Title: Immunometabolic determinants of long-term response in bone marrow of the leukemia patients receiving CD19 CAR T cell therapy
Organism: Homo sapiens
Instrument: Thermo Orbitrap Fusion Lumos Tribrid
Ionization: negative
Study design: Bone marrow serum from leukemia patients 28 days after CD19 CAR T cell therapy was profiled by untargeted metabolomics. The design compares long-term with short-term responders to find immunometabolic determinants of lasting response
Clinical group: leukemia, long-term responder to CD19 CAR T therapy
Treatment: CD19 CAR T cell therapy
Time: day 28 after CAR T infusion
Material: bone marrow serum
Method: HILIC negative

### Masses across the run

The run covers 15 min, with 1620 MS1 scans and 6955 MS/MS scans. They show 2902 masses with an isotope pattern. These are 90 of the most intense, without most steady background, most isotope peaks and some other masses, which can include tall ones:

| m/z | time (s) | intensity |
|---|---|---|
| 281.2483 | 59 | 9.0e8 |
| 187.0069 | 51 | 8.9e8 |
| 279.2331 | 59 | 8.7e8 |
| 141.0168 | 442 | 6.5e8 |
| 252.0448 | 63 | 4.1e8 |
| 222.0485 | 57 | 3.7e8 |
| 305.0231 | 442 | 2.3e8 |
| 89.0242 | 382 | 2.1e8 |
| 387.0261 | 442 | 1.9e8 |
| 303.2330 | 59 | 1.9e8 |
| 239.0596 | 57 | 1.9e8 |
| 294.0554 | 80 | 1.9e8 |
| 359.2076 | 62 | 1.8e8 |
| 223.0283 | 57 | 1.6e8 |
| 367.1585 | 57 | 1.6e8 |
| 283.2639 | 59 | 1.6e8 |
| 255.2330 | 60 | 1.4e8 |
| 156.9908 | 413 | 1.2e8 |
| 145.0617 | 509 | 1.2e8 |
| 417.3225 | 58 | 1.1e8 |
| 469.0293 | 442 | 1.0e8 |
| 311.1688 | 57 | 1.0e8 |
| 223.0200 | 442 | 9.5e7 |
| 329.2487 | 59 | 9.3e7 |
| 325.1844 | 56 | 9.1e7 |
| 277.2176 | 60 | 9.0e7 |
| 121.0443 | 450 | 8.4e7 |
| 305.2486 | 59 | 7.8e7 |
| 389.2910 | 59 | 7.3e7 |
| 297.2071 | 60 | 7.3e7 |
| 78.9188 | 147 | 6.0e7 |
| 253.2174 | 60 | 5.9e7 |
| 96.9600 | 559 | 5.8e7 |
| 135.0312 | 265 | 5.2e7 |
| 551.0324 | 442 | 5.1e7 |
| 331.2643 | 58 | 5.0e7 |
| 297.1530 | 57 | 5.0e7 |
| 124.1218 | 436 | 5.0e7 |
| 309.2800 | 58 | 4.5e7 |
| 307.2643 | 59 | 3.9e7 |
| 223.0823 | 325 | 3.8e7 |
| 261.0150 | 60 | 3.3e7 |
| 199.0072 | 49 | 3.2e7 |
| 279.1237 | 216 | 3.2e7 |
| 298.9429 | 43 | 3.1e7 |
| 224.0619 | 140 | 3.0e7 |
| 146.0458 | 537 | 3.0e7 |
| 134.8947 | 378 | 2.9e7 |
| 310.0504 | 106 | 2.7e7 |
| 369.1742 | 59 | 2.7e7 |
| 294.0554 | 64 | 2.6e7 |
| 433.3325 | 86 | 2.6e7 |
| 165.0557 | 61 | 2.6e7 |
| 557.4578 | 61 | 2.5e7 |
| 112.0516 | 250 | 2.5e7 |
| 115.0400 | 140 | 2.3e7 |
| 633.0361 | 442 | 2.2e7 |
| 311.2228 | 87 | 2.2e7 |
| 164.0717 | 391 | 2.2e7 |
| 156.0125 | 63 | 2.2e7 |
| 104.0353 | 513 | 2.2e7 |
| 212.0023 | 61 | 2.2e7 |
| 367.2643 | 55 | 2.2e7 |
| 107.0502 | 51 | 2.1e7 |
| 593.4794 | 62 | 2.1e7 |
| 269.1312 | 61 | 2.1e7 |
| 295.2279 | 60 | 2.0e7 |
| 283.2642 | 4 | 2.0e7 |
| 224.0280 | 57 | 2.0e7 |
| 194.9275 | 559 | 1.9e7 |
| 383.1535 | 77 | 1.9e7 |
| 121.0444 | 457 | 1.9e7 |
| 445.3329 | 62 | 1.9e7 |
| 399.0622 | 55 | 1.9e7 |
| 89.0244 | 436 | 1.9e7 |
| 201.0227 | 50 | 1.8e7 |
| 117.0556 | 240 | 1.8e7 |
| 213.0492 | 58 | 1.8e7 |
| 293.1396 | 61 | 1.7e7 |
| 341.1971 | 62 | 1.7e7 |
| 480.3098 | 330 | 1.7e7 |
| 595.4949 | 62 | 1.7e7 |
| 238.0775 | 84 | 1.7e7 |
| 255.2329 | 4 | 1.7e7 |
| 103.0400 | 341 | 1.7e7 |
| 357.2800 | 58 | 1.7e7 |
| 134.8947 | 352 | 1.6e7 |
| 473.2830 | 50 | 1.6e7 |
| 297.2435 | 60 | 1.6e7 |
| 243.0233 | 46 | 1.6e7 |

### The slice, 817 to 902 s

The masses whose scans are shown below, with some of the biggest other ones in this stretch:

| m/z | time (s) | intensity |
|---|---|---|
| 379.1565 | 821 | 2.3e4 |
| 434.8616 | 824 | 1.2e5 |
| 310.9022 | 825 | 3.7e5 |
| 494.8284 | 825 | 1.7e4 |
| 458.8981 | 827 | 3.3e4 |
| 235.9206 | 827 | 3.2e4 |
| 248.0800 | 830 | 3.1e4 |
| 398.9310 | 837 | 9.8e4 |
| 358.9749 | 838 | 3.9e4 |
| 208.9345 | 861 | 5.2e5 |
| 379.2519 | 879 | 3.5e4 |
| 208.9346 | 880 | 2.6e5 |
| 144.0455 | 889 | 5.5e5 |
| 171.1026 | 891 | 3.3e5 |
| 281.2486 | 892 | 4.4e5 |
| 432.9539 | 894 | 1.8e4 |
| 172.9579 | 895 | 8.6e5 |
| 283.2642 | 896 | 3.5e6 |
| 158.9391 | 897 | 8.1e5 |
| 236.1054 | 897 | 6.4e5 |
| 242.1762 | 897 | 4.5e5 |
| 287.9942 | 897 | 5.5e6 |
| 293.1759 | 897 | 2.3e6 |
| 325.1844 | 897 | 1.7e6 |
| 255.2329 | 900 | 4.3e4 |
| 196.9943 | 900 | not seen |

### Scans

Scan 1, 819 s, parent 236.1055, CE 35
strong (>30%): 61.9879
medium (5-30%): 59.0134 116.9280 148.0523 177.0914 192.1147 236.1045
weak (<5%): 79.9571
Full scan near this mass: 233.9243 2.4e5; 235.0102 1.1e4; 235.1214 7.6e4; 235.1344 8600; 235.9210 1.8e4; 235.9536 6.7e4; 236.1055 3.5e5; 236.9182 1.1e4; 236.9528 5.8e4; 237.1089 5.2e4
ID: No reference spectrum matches. Candidate ion formulas, none certain: C9H19NO4P- 0.11. Small ions: 59.0134 C2H3O2-.

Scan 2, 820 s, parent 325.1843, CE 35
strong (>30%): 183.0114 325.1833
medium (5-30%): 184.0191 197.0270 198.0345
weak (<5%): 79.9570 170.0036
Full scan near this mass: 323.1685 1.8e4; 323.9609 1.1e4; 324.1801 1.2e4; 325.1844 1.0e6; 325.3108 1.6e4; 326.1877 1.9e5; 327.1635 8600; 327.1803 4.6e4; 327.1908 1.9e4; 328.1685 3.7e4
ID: [M-H]- of C18H30O3S; a weak lead is 4-dodecan-6-ylbenzenesulfonic acid, CCCCCCC(CCCCC)c1ccc(S(=O)(=O)O)cc1 or something close to it. Confidence 0.52. Likely class: Benzene and substituted derivatives.
Assigned peaks: m/z 183.0114 C8H7O3S-; m/z 184.0191 C8H8O3S-•; m/z 197.0270 C9H9O3S-; m/z 325.1833 C18H29O3S- precursor

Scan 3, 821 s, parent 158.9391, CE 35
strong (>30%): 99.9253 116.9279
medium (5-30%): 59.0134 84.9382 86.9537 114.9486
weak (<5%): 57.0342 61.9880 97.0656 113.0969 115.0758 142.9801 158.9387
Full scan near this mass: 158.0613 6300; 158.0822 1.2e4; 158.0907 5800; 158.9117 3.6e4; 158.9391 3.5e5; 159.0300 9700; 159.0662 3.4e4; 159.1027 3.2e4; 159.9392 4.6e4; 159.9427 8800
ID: Reads as inorganic or metal-containing ion. Confidence 0.80.

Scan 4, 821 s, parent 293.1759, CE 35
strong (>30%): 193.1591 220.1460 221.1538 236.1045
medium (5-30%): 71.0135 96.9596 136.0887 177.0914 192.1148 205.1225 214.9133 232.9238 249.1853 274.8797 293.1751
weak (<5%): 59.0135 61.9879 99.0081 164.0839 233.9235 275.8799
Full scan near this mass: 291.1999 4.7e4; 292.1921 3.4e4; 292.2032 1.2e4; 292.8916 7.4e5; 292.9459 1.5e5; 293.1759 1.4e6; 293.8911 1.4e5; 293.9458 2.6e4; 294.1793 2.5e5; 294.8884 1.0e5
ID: [M-H]- of C17H26O4; probably CC(C)(C)C1=CC(O)(CCC(=O)O)C=C(C(C)(C)C)C1=O or a near isomer. Confidence 0.81. Likely class: Prenol lipids.
Candidates for C17H26O4 [M-H]-, with the chance of each: 0.44 CC(C)(C)C1=CC(O)(CCC(=O)O)C=C(C(C)(C)C)C1=O; 0.56 other
Assigned peaks: m/z 71.0135 C3H3O2-; m/z 136.0887 C9H12O-•; m/z 177.0914 C11H13O2-; m/z 192.1148 C12H16O2-•; m/z 193.1591 C13H21O-; m/z 205.1225 C13H17O2-; m/z 220.1460 C14H20O2-•; m/z 221.1538 C14H21O2-; m/z 236.1045 C13H16O4-•; m/z 249.1853 C16H25O2-; m/z 293.1751 C17H25O4- precursor

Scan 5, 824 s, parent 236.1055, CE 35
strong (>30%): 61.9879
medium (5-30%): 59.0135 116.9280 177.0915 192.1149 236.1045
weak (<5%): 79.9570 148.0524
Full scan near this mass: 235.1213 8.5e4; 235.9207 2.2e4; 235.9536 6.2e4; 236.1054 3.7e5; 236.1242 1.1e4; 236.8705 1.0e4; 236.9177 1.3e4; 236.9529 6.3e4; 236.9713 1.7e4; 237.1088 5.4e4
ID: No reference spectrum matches. Candidate ion formulas, none certain: C9H19NO4P- 0.17. Small ions: 59.0135 C2H3O2-.

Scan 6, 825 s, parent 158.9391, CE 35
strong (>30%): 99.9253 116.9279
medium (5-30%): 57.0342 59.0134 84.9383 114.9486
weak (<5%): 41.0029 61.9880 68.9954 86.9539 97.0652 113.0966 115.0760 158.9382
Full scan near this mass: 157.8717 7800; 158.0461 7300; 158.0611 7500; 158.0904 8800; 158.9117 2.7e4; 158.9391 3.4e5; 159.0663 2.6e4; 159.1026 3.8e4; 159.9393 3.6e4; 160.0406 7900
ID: Reads as inorganic or metal-containing ion. Confidence 0.80.

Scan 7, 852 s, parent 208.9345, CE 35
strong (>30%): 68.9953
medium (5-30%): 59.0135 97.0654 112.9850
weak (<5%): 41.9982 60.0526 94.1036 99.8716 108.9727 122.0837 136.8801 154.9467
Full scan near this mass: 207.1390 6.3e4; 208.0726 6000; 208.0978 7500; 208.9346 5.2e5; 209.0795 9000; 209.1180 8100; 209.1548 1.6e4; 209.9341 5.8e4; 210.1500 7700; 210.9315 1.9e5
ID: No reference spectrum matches. No confident formula.

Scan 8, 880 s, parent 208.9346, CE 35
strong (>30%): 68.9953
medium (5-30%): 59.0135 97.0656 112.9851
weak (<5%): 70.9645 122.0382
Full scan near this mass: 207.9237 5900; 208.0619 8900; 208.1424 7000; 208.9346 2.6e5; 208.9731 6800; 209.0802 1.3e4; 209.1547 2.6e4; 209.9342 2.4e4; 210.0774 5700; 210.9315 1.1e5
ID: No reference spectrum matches. No confident formula.

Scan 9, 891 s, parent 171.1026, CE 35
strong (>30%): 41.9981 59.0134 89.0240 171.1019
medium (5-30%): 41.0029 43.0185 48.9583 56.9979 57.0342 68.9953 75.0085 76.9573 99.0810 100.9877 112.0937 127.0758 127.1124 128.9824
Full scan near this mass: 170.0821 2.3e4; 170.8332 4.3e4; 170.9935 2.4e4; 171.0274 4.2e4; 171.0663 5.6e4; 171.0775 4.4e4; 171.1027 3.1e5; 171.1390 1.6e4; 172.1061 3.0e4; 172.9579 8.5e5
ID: Composition C9H15O3-; not identified further. Confidence 1.00.
Assigned peaks: m/z 41.0029 C2HO-; m/z 43.0185 C2H3O-; m/z 56.9979 C2HO2-; m/z 57.0342 C3H5O-; m/z 59.0134 C2H3O2-; m/z 75.0085 C2H3O3-; m/z 89.0240 C3H5O3-; m/z 99.0810 C6H11O-; m/z 127.0758 C7H11O2-; m/z 127.1124 C8H15O-; m/z 171.1019 C9H15O3- precursor

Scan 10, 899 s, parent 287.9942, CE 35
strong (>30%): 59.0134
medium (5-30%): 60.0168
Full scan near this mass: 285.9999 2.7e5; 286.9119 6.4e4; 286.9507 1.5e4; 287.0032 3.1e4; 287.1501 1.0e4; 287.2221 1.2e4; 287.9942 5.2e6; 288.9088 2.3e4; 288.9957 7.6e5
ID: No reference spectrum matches. Candidate ion formulas, none certain: C8H8N3O5P2- 0.26. Small ions: 59.0134 C2H3O2-.

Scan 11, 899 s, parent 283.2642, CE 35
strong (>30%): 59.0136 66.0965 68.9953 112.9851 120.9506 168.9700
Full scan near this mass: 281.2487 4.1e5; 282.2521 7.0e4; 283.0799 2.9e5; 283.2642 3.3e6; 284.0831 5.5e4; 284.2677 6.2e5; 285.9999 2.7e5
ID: Ion C18H35O2-, likely [M-H]- of C18H36O2; structure open. Much of the strong signal is not assigned to this ion.

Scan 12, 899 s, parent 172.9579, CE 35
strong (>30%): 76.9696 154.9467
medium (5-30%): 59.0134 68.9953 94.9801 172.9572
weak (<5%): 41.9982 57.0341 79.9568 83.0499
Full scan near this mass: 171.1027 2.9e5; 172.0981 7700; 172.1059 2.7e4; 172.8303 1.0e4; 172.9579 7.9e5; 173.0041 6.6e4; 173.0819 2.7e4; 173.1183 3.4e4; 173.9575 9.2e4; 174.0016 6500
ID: Reads as inorganic or metal-containing ion. Confidence 0.80.

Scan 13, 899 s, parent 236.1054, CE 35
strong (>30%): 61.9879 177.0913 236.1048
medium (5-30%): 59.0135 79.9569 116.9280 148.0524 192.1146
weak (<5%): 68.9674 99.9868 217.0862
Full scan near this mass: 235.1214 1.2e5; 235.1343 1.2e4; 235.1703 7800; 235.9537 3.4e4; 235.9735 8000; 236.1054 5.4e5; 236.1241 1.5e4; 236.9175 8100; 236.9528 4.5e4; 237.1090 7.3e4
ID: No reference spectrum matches. Candidate ion formulas, none certain: C9H19NO4P- 0.13. Losses from the precursor: CO2 to 192.1146. Small ions: 59.0135 C2H3O2-.

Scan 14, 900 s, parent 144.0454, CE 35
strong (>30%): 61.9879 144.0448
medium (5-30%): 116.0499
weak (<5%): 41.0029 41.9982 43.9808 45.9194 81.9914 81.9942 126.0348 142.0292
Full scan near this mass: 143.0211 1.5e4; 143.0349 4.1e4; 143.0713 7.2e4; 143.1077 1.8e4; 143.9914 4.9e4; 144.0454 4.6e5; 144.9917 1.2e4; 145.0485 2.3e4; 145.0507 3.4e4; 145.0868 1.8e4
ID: Composition C9H6NO-; not identified further.

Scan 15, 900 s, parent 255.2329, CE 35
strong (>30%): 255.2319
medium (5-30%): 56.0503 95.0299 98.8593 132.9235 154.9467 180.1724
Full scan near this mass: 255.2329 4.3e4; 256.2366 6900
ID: Ion formula probably C16H31O2-.

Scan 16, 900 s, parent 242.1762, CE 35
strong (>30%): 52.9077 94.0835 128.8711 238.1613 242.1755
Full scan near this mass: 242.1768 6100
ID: Composition C13H24NO3-; not identified further. This scan alone may not settle the call. Much of the strong signal is not assigned to this ion.

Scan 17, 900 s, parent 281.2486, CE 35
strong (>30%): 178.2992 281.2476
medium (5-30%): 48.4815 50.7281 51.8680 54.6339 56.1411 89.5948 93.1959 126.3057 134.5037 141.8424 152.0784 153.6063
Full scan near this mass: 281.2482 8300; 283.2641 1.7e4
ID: Ion formula probably C18H33O2-. This scan alone may not settle the call. Much of the strong signal is not assigned to this ion.

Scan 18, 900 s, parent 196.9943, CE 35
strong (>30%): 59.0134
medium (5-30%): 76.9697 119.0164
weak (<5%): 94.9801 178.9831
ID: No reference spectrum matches. Candidate ion formulas, none certain: C5H9O4S2- 0.65. The first would be C5H10O4S2 as [M-H]-. Under C5H9O4S2-: assigned ions: 119.0164 C4H7O2S-, 76.9697 CHO2S-, 59.0134 C2H3O2-.

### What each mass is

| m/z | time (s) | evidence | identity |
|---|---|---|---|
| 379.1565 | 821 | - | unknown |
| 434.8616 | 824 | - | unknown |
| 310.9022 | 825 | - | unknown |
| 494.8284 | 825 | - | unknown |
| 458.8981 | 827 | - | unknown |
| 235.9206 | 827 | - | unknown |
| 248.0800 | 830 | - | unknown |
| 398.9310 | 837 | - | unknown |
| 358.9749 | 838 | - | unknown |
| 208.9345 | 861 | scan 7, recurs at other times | unknown (perhaps background, or a peak's tail) |
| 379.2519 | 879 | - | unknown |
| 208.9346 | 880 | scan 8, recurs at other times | unknown (perhaps background, or a peak's tail) |
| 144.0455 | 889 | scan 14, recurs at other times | probably C9H6NO- (perhaps background, or a peak's tail) |
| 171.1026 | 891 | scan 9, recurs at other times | C9H15O3- (perhaps background, or a peak's tail) |
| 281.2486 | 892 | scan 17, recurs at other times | tentatively C18H33O2- (the spectrum may be mixed) (perhaps background, or a peak's tail) |
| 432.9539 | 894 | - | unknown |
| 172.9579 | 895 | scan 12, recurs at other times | probably an inorganic or metal-containing ion (perhaps background, or a peak's tail) |
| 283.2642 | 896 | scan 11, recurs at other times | probably C18H36O2 [M-H]- (the spectrum may be mixed) (perhaps background, or a peak's tail) |
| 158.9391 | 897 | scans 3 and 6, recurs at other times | probably an inorganic or metal-containing ion (perhaps background, or a peak's tail) |
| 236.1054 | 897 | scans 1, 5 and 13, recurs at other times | unknown (perhaps background, or a peak's tail) |
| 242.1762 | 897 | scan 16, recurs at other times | probably C13H24NO3- (the spectrum may be mixed) (perhaps background, or a peak's tail) |
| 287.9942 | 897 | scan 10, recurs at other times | unknown (perhaps background, or a peak's tail) |
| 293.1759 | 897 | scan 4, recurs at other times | likely CC(C)(C)C1=CC(O)(CCC(=O)O)C=C(C(C)(C)C)C1=O or an isomer, C17H26O4 [M-H]-, usually a lab contaminant (perhaps background, or a peak's tail) |
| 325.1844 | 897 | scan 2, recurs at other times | tentatively 4-dodecan-6-ylbenzenesulfonic acid or an isomer, C18H30O3S [M-H]-, usually a lab contaminant (perhaps background, or a peak's tail) |
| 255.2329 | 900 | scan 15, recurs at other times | tentatively C16H31O2- (perhaps background, or a peak's tail) |
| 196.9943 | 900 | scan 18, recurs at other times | unknown (perhaps background, or a peak's tail) |